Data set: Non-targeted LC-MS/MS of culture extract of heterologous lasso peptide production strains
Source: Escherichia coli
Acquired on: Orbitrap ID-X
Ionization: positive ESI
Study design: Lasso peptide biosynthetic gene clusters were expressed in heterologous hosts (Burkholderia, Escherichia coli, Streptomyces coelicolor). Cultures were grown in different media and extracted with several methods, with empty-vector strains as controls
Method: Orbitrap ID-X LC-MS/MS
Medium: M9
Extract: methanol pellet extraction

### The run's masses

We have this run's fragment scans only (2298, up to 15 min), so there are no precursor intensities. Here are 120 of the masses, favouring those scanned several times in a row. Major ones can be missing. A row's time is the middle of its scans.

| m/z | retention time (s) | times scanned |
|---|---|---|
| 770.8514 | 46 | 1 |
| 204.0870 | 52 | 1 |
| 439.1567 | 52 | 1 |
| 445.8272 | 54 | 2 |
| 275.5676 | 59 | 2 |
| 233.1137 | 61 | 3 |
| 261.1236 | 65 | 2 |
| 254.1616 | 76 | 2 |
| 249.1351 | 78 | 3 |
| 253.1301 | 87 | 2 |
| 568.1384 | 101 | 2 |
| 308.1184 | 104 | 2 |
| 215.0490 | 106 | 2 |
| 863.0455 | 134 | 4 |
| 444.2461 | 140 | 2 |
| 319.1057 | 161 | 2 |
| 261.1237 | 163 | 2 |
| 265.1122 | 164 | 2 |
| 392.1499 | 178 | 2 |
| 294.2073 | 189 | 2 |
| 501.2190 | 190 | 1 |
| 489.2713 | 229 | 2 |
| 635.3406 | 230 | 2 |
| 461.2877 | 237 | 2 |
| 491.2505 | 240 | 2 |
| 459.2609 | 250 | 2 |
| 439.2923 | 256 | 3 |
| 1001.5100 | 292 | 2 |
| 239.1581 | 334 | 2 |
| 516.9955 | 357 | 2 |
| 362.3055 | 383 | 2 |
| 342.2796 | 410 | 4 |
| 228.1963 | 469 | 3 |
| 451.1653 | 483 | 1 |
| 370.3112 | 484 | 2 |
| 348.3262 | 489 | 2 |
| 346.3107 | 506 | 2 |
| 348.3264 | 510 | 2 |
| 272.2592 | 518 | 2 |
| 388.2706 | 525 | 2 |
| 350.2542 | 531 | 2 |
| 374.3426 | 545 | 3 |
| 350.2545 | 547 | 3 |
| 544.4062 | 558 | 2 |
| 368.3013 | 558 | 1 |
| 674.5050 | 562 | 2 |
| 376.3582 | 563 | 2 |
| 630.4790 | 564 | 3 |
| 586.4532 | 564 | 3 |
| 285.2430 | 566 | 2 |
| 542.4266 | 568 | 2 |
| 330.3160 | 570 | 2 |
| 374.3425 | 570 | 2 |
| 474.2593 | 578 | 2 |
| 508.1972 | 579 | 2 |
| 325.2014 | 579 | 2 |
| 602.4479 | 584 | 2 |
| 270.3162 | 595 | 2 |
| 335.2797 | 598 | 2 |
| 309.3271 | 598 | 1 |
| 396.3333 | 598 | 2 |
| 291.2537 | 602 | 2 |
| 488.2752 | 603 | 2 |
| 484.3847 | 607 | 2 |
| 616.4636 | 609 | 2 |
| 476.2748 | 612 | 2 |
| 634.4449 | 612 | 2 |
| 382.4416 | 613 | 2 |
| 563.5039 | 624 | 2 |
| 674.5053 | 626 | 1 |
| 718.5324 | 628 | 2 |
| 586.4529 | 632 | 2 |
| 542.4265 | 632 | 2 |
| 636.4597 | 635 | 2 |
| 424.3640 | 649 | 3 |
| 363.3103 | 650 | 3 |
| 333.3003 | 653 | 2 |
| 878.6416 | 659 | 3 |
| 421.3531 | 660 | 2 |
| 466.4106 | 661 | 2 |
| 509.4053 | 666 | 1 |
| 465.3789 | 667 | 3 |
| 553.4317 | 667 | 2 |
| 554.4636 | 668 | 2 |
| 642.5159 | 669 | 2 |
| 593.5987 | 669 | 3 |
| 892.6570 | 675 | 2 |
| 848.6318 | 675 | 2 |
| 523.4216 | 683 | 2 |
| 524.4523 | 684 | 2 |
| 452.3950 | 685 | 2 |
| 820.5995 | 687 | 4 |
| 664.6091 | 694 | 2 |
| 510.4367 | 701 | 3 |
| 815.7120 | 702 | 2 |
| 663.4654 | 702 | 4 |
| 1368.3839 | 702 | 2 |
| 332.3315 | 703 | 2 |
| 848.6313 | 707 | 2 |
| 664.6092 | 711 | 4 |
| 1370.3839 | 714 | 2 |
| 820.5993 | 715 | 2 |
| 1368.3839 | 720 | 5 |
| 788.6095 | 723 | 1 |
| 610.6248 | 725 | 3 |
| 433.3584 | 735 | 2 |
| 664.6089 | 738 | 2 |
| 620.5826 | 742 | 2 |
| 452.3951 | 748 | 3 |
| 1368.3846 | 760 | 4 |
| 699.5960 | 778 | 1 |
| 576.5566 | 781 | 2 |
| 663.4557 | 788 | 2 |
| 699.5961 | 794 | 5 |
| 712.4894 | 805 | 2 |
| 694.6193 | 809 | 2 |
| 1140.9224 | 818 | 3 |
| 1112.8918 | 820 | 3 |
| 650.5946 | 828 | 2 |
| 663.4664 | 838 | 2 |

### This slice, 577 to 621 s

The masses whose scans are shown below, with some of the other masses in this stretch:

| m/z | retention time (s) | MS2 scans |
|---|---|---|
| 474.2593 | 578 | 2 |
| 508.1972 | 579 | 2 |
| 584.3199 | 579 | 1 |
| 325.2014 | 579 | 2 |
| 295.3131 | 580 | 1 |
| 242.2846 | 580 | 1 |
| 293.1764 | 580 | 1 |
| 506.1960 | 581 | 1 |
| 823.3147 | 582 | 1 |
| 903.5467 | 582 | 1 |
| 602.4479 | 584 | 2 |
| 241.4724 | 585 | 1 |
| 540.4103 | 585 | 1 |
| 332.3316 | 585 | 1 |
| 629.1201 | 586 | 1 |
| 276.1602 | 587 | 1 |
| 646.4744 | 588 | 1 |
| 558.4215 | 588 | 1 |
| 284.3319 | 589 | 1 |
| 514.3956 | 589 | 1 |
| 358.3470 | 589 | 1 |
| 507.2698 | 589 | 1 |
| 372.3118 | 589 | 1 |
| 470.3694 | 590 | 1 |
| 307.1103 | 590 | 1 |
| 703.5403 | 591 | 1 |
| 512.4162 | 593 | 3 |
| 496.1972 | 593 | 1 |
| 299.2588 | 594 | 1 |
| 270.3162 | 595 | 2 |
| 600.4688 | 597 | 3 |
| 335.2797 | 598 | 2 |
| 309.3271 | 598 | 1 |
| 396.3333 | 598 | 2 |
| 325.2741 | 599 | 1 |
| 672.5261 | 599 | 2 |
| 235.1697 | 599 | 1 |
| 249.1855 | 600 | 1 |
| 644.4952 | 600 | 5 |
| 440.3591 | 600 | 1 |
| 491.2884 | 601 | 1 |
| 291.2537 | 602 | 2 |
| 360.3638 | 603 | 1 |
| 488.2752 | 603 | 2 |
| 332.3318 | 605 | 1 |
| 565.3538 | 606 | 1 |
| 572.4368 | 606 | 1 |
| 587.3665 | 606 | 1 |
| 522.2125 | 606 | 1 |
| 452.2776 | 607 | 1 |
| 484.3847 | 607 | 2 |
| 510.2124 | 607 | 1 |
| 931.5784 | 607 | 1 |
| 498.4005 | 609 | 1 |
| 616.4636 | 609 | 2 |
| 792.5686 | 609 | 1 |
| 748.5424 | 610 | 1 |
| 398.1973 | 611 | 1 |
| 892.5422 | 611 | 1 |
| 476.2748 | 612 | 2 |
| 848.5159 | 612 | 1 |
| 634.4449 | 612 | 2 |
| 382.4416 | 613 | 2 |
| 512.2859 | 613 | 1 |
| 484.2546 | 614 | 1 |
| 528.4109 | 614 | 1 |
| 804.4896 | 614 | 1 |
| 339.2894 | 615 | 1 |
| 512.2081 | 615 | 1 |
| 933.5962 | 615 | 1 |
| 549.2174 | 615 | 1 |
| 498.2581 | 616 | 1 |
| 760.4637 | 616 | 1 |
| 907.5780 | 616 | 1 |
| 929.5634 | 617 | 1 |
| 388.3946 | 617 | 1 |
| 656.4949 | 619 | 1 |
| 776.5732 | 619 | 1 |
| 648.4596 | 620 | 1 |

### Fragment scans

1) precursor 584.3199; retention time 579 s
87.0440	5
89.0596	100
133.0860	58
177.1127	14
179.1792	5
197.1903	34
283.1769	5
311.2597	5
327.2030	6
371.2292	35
Ion C31H47NNaO8+, likely [M+Na]+ of C31H47NO8; structure open. This scan alone may not settle the call.
Assigned peaks:
  87.0440 = C4H7O2+
  179.1792 = C13H23+
  197.1903 = C13H25O+
  371.2292 = C19H33NO6+•

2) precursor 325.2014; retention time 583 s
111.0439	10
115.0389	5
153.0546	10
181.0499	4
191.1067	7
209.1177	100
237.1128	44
Ion C18H29O5+, likely [M+H]+ of C18H28O5; structure open.
Assigned peaks:
  111.0439 = C6H7O2+
  115.0389 = C5H7O3+
  153.0546 = C8H9O3+
  181.0499 = C9H9O4+
  191.1067 = C12H15O2+
  209.1177 = C12H17O3+
  237.1128 = C13H17O4+ (C5H12O lost)

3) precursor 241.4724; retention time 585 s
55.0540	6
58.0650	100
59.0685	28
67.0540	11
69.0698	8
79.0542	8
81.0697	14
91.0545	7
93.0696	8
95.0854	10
No confident match or formula.

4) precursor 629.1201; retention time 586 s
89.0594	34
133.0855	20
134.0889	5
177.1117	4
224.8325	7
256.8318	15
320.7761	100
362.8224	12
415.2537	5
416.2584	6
Likely inorganic or metal-containing ion.

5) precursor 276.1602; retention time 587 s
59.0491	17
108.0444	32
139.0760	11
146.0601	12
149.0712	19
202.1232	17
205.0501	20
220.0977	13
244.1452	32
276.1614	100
Mass differences fit C4H8 to 220.0977. Small ions: 108.0444 C6H6NO+, 59.0491 C3H7O+.

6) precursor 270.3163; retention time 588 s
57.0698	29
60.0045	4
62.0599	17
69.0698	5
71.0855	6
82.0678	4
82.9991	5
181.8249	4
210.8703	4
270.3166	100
Ion formula C18H40N+; adduct and structure open.
Assigned peaks:
  57.0698 = C4H9+
  69.0698 = C5H9+
  71.0855 = C5H11+
  270.3166 = precursor

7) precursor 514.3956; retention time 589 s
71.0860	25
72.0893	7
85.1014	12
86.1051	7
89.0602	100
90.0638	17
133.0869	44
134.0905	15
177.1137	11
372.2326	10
[M+NH4]+ of C25H52O9; best candidate, uncertain: CCCCCCCCCOCCOCCOCCOCCOCCOCCOCCOCCO. This scan alone may not settle the call.
Chance of each structure for C25H52O9 [M+NH4]+:
  0.59 CCCCCCCCCOCCOCCOCCOCCOCCOCCOCCOCCO
  0.41 none of these
Assigned peaks:
  71.0860 = C5H11+
  85.1014 = C6H13+
  89.0602 = C4H9O2+
  177.1137 = C11H15NO+•

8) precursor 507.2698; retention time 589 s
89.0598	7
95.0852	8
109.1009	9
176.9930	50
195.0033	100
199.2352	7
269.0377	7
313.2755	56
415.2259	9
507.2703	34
[M+Na]+ of LPG 16:0, C22H45O9P.
Assigned peaks:
  89.0598 = C4H9O2+
  95.0852 = C7H11+
  109.1009 = C8H13+
  176.9930 = C3H7NaO5P+
  195.0033 = C3H9NaO6P+
  507.2703 = precursor

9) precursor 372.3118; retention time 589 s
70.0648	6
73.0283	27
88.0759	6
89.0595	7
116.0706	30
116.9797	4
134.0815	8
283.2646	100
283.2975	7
Ion formula C21H42NO4+; adduct and structure open.

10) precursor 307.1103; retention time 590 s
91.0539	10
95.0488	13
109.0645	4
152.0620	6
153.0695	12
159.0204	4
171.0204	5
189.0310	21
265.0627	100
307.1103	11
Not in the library, but it fragments like Isopropyl diphenyl phosphate (CC(C)OP(=O)(Oc1ccccc1)Oc1ccccc1) offset by +14.0157 = +CH2. Likely C16H19O4P, observed as [M+H]+. The scaffold is a hypothesis.
Assigned peaks:
  91.0539 = C7H7+
  95.0488 = C6H7O+
  109.0645 = C7H9O+
  153.0695 = C12H9+
  171.0204 = C7H8O3P+
  189.0310 = C7H10O4P+
  265.0627 = C13H14O4P+ (C3H6 lost)
  307.1103 = precursor

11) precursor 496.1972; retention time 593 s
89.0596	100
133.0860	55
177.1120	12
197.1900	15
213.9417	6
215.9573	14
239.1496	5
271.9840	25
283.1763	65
Small ions: 133.0860 C6H13O3+, 89.0596 C4H9O2+. Possible markers: 133.0860 (polyethylene glycol unit), 89.0596 (polyethylene glycol unit).

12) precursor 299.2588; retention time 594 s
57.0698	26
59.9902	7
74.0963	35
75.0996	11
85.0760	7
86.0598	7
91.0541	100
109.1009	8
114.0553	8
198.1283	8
Likely the lipid MG 15:0 (C18H36O4, [M+H-H2O]+). This scan alone may not settle the call.
Assigned peaks:
  57.0698 = C4H9+
  91.0541 = C7H7+
  109.1009 = C8H13+

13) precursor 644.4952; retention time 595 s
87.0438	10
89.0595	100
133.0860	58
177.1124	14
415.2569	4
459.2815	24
Ion C32H70NO11+, likely [M+NH4]+ of C32H66O11; structure open.
Chance of each structure for C32H66O11 [M+NH4]+:
  0.37 CCCCCCCCCCCCOCCOCCOCCOCCOCCOCCOCCOCCOCCOCCO
  0.06 CC(C)CC(C)CC(CC(C)C)OCCOCCOCCOCCOCCOCCOCCOCCOCCOCCO
  0.04 CCCCCCCCCCC(C)OCCOCCOCCOCCOCCOCCOCCOCCOCCOCCO (in silico)
  0.53 none of these
Assigned peaks:
  87.0438 = C4H7O2+
  89.0595 = C4H9O2+
  133.0860 = C6H13O3+
  177.1124 = C8H17O4+

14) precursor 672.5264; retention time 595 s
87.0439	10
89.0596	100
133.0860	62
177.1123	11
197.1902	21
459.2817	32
Ion C34H74NO11+, likely [M+NH4]+ of C34H70O11; structure open.
Chance of each structure for C34H70O11 [M+NH4]+:
  0.28 CCCCCCCCCCCCCCOCCOCCOCCOCCOCCOCCOCCOCCOCCOCCO
  0.05 CCCCCCCCCCCCC(C)OCCOCCOCCOCCOCCOCCOCCOCCOCCOCCO (in silico)
  0.67 none of these
Assigned peaks:
  87.0439 = C4H7O2+
  89.0596 = C4H9O2+
  133.0860 = C6H13O3+
  177.1123 = C8H17O4+
  197.1902 = C13H25O+

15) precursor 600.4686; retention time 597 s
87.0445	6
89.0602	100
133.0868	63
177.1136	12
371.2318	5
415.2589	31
Likely Polidocanol, CCCCCCCCCCCCOCCOCCOCCOCCOCCOCCOCCOCCOCCO or a close isomer (C30H62O10, [M+NH4]+). This scan alone may not settle the call.
Assigned peaks:
  87.0445 = C4H7O2+
  89.0602 = C4H9O2+
  133.0868 = C6H13O3+

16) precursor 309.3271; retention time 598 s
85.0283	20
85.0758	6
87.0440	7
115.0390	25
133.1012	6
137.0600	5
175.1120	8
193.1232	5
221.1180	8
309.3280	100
Small ions: 87.0440 C4H7O2+, 85.0758 C4H9N2+, 85.0283 C4H5O2+.

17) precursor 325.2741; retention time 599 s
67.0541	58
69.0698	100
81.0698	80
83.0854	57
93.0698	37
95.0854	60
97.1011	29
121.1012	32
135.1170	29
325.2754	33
Ion formula C20H37O3+; adduct and structure open. Class: Glycerolipids.
Assigned peaks:
  67.0541 = C5H7+
  69.0698 = C5H9+
  81.0698 = C6H9+
  83.0854 = C6H11+
  93.0698 = C7H9+
  95.0854 = C7H11+
  97.1011 = C7H13+
  121.1012 = C9H13+
  135.1170 = C10H15+
  325.2754 = precursor

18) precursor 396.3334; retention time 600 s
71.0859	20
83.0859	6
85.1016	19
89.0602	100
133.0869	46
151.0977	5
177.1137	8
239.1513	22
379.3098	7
Tentatively 2-[2-[2-[2-(2-decoxyethoxy)ethoxy]ethoxy]ethoxy]ethanol, CCCCCCCCCCOCCOCCOCCOCCOCCO or a related isomer (C20H42O6, [M+NH4]+).
Assigned peaks:
  71.0859 = C5H11+
  83.0859 = C6H11+
  85.1016 = C6H13+
  89.0602 = C4H9O2+

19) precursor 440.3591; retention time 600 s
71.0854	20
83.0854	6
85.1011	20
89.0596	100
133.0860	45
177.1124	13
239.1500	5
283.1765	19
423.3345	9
Tentatively CCCCCCCCCCOCCOCCOCCOCCOCCOCCO or a related isomer (C22H46O7, [M+NH4]+).
Assigned peaks:
  71.0854 = C5H11+
  83.0854 = C6H11+
  85.1011 = C6H13+
  89.0596 = C4H9O2+
  133.0860 = C6H13O3+
  177.1124 = C8H17O4+

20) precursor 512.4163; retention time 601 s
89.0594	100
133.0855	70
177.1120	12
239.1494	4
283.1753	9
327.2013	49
Ion C26H58NO8+, likely [M+NH4]+ of C26H54O8; structure open.
Assigned peaks:
  89.0594 = C4H9O2+
  133.0855 = C6H13O3+
  177.1120 = C8H17O4+
  239.1494 = C10H23O6+
  283.1753 = C12H27O7+
  327.2013 = C14H31O8+

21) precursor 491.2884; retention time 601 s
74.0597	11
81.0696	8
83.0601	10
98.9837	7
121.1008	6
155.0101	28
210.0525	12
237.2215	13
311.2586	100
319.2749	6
Small ions: 121.1008 C9H13+, 83.0601 C4H7N2+, 81.0696 C6H9+, 74.0597 C3H8NO+. Ranked ion formulas (unconfirmed): C23H44N2O7P+ 0.23.

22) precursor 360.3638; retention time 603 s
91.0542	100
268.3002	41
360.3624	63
[M]+ of C25H46N: Cetalkonium, CCCCCCCCCCCCCCCC[N+](C)(C)Cc1ccccc1, or an isomer much like it.
Assigned peaks:
  91.0542 = C7H7+
  268.3002 = C18H38N+ (C7H8 lost)
  360.3624 = precursor

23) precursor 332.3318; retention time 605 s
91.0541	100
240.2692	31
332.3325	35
[M]+ of C23H42N: Benzyl-dimethyl-tetradecylammonium, CCCCCCCCCCCCCC[N+](C)(C)Cc1ccccc1, or an isomer much like it. Class: Benzene and substituted derivatives.
Chance of each structure for C23H42N [M]+:
  0.48 Benzyl-dimethyl-tetradecylammonium, CCCCCCCCCCCCCC[N+](C)(C)Cc1ccccc1
  0.52 none of these
Assigned peaks:
  91.0541 = C7H7+
  240.2692 = C16H34N+ (C7H8 lost)
  332.3325 = precursor

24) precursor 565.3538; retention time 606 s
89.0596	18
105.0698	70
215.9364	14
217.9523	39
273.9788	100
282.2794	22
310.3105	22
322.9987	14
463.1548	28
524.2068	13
Small ions: 105.0698 C8H9+, 89.0596 C4H9O2+. Possible markers: 89.0596 (polyethylene glycol unit).

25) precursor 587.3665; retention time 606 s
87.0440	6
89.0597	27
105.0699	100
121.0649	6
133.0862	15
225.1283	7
Small ions: 133.0862 C6H13O3+, 121.0649 C8H9O+, 105.0699 C8H9+, 89.0597 C4H9O2+, 87.0440 C4H7O2+. Possible markers: 89.0597 (polyethylene glycol unit).

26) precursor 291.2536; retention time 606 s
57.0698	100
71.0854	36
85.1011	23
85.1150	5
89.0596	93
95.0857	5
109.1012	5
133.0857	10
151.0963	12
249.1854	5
Likely 2-[2-(2-decoxyethoxy)ethoxy]ethanol, CCCCCCCCCCOCCOCCOCCO or a close isomer (C16H34O4, [M+H]+). Class: Organooxygen compounds.
Assigned peaks:
  57.0698 = C4H9+
  71.0854 = C5H11+
  85.1011 = C6H13+
  95.0857 = C7H11+
  109.1012 = C8H13+
  151.0963 = C6H15O4+

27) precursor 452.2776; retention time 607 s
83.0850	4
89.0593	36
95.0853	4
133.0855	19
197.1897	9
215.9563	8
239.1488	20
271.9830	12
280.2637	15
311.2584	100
Level 3: LPE 16:1 | C21H42NO7P | [M+H]+.
Assigned peaks:
  83.0850 = C6H11+
  89.0593 = C4H9O2+
  95.0853 = C7H11+
  133.0855 = C6H13O3+
  197.1897 = C13H25O+
  280.2637 = C18H34NO+
  311.2584 = C19H35O3+

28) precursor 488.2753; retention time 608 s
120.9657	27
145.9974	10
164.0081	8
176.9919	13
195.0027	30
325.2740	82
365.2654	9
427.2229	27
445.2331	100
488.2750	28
Ion C22H44NNaO7P+, likely [M+Na]+ of C22H44NO7P; structure open.
Assigned peaks:
  145.9974 = C2H6NNaO3P+
  164.0081 = C2H8NNaO4P+
  176.9919 = C3H7NaO5P+
  195.0027 = C3H9NaO6P+
  325.2740 = C20H37O3+
  365.2654 = C20H38NaO4+
  427.2229 = C20H37NaO6P+ (C2H7NO lost)
  445.2331 = C20H39NaO7P+ (C2H5N lost)
  488.2750 = precursor

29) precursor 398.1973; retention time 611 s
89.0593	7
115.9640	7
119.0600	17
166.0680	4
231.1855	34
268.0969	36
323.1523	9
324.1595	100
Small ions: 119.0600 C7H7N2+, 89.0593 C4H9O2+.

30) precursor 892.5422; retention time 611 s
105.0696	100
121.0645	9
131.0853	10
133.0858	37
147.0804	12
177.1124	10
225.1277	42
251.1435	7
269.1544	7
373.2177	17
Best ion formula, uncertain: C48H78NO14+.
Chance of each structure for C48H74O14 [M+NH4]+:
  0.23 CC(c1ccccc1)c1ccc(OCCOCCOCCOCCOCCOCCOCCOCCOCCOCCOCCOCCOCCO)c(C(C)c2ccccc2)c1
  0.77 none of these
Assigned peaks:
  105.0696 = C8H9+
  121.0645 = C8H9O+
  131.0853 = C10H11+
  147.0804 = C10H11O+
  225.1277 = C16H17O+
  251.1435 = C18H19O+
  269.1544 = C18H21O2+

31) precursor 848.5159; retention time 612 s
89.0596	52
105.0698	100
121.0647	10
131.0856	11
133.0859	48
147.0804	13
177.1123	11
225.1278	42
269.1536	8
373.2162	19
Best ion formula, uncertain: C46H74NO13+.
Assigned peaks:
  105.0698 = C8H9+
  121.0647 = C8H9O+
  131.0856 = C10H11+
  147.0804 = C10H11O+
  225.1278 = C16H17O+
  269.1536 = C18H21O2+
  373.2162 = C26H29O2+

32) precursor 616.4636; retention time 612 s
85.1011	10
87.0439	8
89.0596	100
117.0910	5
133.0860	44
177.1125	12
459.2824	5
Level 3: related to the [M+NH4]+ ion of Polidocanol, CCCCCCCCCCCCOCCOCCOCCOCCOCCOCCOCCOCCOCCO, with +O (+15.9949 Da). So [M+NH4]+ of C30H62O11. The link is tentative.
Assigned peaks:
  85.1011 = C6H13+
  87.0439 = C4H7O2+
  89.0596 = C4H9O2+
  117.0910 = C6H13O2+
  133.0860 = C6H13O3+
  177.1125 = C8H17O4+

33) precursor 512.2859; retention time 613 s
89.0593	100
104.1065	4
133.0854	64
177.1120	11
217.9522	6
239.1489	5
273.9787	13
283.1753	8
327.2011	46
Ranked ion formulas (unconfirmed): C26H42NO9+ 0.77. Under C26H42NO9+: assigned product ions: 327.2011 C14H31O8+, 283.1753 C12H27O7+, 239.1489 C10H23O6+, 177.1120 C8H17O4+, 133.0854 C6H13O3+, 104.1065 C5H14NO+, 89.0593 C4H9O2+.

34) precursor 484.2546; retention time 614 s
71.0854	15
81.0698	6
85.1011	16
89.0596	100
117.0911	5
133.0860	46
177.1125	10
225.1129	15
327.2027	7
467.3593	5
Best ion formula, uncertain: C24H38NO9+.
Assigned peaks:
  71.0854 = C5H11+
  81.0698 = C6H9+
  85.1011 = C6H13+
  89.0596 = C4H9O2+
  117.0911 = C6H13O2+
  133.0860 = C6H13O3+
  177.1125 = C8H17O4+
  225.1129 = C12H17O4+

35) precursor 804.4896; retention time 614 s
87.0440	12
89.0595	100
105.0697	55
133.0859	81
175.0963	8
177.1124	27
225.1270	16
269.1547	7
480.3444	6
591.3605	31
Best ion formula, uncertain: C44H70NO12+. This scan alone may not settle the call.
Assigned peaks:
  87.0440 = C4H7O2+
  105.0697 = C8H9+
  175.0963 = C8H15O4+
  225.1270 = C16H17O+
  591.3605 = C29H53NO11+•

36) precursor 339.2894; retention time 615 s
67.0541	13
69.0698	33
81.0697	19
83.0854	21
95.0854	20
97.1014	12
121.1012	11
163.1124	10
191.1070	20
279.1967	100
Best ion formula, uncertain: C21H39O3+.
Assigned peaks:
  67.0541 = C5H7+
  69.0698 = C5H9+
  81.0697 = C6H9+
  83.0854 = C6H11+
  95.0854 = C7H11+
  97.1014 = C7H13+
  121.1012 = C9H13+
  163.1124 = C11H15O+

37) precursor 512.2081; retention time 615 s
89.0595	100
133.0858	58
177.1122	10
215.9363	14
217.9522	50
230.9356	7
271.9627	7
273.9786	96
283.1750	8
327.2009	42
Small ions: 133.0858 C6H13O3+, 89.0595 C4H9O2+. Possible markers: 133.0858 (polyethylene glycol unit), 89.0595 (polyethylene glycol unit).

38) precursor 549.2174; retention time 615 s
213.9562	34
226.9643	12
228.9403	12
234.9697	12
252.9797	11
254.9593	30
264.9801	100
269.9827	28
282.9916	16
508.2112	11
No confident match or formula.

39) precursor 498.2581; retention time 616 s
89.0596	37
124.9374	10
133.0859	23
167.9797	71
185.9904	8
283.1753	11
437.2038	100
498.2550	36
Small ions: 133.0859 C6H13O3+, 89.0596 C4H9O2+. Possible markers: 133.0859 (polyethylene glycol unit), 89.0596 (polyethylene glycol unit). Ranked ion formulas (unconfirmed): C25H37N3NaO6+ 0.13.

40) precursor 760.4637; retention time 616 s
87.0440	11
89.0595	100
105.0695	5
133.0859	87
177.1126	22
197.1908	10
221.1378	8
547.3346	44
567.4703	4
Small ions: 133.0859 C6H13O3+, 89.0595 C4H9O2+, 87.0440 C4H7O2+. Possible markers: 133.0859 (polyethylene glycol unit), 89.0595 (polyethylene glycol unit).

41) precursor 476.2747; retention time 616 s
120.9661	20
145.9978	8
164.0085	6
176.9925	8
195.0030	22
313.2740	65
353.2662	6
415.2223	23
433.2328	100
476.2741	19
LPE 16:0, C21H44NO7P, [M+Na]+ (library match). Branching and the place of the chain on the backbone are not determined.
Assigned peaks:
  145.9978 = C2H6NNaO3P+
  164.0085 = C2H8NNaO4P+
  176.9925 = C3H7NaO5P+
  195.0030 = C3H9NaO6P+
  313.2740 = C19H37O3+
  353.2662 = C19H38NaO4+
  415.2223 = C19H37NaO6P+ (C2H7NO lost)
  433.2328 = C19H39NaO7P+ (C2H5N lost)
  476.2741 = precursor

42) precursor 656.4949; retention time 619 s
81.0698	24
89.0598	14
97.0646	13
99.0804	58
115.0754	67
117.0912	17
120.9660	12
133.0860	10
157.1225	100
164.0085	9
Ion C33H70NO11+, likely [M+NH4]+ of C33H66O11; structure open.
Chance of each structure for C33H66O11 [M+NH4]+:
  0.15 C=CCOCC(C)OCC(C)OCC(C)OCC(C)OCC(C)OCC(C)OCC(C)OCC(C)OCC(C)OCC(C)O (in silico)
  0.05 C=CCOC(C)COC(C)COC(C)COC(C)COC(C)COC(C)COC(C)COC(C)COC(C)COC(C)CO (in silico)
  0.80 none of these
Assigned peaks:
  81.0698 = C6H9+
  89.0598 = C4H9O2+
  97.0646 = C6H9O+
  99.0804 = C6H11O+
  115.0754 = C6H11O2+
  117.0912 = C6H13O2+
  133.0860 = C6H13O3+
  157.1225 = C9H17O2+

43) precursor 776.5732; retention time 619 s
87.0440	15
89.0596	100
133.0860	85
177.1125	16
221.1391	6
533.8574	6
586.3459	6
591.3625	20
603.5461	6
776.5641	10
Best ion formula, uncertain: C38H82NO14+.
Chance of each structure for C38H78O14 [M+NH4]+:
  0.42 CCCCCCCCCCCCOCCOCCOCCOCCOCCOCCOCCOCCOCCOCCOCCOCCOCCO
  0.58 none of these
Assigned peaks:
  87.0440 = C4H7O2+
  89.0596 = C4H9O2+
  133.0860 = C6H13O3+
  177.1125 = C8H17O4+
  221.1391 = C10H21O5+
  776.5641 = precursor

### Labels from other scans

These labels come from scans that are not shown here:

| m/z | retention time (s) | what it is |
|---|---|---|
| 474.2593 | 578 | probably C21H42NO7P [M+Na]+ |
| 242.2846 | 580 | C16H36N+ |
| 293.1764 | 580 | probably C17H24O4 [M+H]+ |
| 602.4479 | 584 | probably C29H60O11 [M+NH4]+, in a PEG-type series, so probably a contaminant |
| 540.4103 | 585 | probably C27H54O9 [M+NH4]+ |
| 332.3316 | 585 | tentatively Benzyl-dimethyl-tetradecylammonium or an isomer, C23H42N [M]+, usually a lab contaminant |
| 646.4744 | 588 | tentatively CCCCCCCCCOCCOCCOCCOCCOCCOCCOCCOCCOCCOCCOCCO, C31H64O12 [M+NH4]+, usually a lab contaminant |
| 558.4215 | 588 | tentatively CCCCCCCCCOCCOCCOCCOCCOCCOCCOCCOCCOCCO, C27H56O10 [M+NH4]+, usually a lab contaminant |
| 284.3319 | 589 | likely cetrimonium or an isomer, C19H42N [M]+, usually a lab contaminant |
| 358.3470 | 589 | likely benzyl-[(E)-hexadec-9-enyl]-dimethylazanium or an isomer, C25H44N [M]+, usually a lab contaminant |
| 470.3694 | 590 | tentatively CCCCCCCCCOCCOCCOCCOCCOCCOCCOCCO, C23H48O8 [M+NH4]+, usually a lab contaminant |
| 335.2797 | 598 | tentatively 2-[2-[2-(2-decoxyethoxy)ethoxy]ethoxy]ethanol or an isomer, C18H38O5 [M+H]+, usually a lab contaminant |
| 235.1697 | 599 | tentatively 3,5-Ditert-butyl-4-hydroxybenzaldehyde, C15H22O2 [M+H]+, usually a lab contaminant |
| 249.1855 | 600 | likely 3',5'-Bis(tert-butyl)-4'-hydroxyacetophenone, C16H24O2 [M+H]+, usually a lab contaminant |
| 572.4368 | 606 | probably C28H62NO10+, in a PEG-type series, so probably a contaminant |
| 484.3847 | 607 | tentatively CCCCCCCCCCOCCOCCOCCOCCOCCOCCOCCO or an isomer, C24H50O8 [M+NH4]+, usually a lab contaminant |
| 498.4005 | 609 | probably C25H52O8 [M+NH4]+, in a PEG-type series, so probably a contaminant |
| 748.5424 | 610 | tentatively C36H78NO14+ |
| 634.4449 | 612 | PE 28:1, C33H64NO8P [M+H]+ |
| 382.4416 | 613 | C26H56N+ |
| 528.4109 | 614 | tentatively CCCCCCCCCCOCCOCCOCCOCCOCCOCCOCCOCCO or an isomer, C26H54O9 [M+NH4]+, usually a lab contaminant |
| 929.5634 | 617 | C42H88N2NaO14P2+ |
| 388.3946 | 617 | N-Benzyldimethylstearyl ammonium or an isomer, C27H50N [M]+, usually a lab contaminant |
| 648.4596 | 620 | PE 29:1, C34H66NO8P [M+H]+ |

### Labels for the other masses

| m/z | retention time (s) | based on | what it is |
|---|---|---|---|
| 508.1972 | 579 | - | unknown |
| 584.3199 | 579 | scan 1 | probably C31H47NO8 [M+Na]+ |
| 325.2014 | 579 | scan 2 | probably C18H28O5 [M+H]+ |
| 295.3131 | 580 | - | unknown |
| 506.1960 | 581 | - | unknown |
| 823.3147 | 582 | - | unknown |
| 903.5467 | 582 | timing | probably [2M+H]+ of the molecule that gives 474.2593 (C21H42NO7P) |
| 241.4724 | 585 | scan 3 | unknown |
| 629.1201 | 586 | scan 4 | probably an inorganic or metal-containing ion |
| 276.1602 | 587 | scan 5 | unknown |
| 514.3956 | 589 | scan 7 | tentatively CCCCCCCCCOCCOCCOCCOCCOCCOCCOCCOCCO, C25H52O9 [M+NH4]+, usually a lab contaminant |
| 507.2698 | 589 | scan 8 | LPG 16:0, C22H45O9P [M+Na]+ |
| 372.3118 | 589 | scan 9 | probably C21H42NO4+ |
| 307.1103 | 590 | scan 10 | probably C16H19O4P [M+H]+ |
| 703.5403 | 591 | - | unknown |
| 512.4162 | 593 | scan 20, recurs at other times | probably C26H54O8 [M+NH4]+ (perhaps background, or a peak's tail) |
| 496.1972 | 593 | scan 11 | unknown |
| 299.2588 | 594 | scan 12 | likely MG 15:0, C18H36O4 [M+H-H2O]+ |
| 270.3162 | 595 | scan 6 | C18H40N+ |
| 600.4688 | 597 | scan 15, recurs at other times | likely Polidocanol or an isomer, C30H62O10 [M+NH4]+, usually a lab contaminant (perhaps background, or a peak's tail) |
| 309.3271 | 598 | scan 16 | unknown |
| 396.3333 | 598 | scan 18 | tentatively 2-[2-[2-[2-(2-decoxyethoxy)ethoxy]ethoxy]ethoxy]ethanol or an isomer, C20H42O6 [M+NH4]+, usually a lab contaminant |
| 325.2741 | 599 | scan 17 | C20H37O3+ |
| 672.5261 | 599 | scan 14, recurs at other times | probably C34H70O11 [M+NH4]+ (perhaps background, or a peak's tail) |
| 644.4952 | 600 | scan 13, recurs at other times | probably C32H66O11 [M+NH4]+ (perhaps background, or a peak's tail) |
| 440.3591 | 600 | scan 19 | tentatively CCCCCCCCCCOCCOCCOCCOCCOCCOCCO or an isomer, C22H46O7 [M+NH4]+, usually a lab contaminant |
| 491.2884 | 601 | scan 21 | unknown |
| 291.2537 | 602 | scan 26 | likely 2-[2-(2-decoxyethoxy)ethoxy]ethanol or an isomer, C16H34O4 [M+H]+, usually a lab contaminant |
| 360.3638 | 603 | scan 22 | Cetalkonium or an isomer, C25H46N [M]+, usually a lab contaminant |
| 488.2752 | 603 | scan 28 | probably C22H44NO7P [M+Na]+ |
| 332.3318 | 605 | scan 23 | Benzyl-dimethyl-tetradecylammonium or an isomer, C23H42N [M]+, usually a lab contaminant |
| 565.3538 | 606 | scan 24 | unknown |
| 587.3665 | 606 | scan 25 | unknown |
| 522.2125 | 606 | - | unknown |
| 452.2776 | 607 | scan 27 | LPE 16:1, C21H42NO7P [M+H]+ |
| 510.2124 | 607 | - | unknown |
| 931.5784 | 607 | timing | probably [2M+H]+ of the molecule that gives 488.2752 (C22H44NO7P) |
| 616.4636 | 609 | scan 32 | probably C30H62O11 [M+NH4]+, in a PEG-type series, so probably a contaminant |
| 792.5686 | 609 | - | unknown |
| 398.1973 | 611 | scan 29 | unknown |
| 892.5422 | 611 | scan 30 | tentatively C48H78NO14+ |
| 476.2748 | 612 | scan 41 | putatively LPE 16:0, C21H44NO7P [M+Na]+ |
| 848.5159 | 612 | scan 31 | tentatively C46H74NO13+ |
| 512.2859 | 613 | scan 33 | unknown |
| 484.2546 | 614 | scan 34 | tentatively C24H38NO9+ |
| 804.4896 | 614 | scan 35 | tentatively C44H70NO12+ |
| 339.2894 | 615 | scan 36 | tentatively C21H39O3+ |
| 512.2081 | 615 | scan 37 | unknown |
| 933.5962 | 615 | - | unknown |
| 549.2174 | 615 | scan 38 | unknown |
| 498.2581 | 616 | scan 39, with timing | probably [M+2Na-H]+ of the molecule that gives 476.2748 (putatively LPE 16:0) |
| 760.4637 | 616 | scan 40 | unknown |
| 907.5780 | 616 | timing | probably [2M+H]+ of the molecule that gives 476.2748 (putatively LPE 16:0) |
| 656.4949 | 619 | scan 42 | probably C33H66O11 [M+NH4]+ |
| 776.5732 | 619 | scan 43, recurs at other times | tentatively C38H82NO14+ (perhaps background, or a peak's tail) |

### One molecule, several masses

- At 578 s, 2 masses probably come from one molecule, C21H42NO7P: 474.2593 [M+Na]+ and 903.5467 [2M+H]+.
- At 603 s, 2 masses probably come from one molecule, C22H44NO7P: 488.2752 [M+Na]+ and 931.5784 [2M+H]+.
- At 612 s, 3 masses probably come from one molecule, putatively LPE 16:0 (C21H44NO7P): 476.2748 [M+Na]+, 498.2581 [M+2Na-H]+ and 907.5780 [2M+H]+.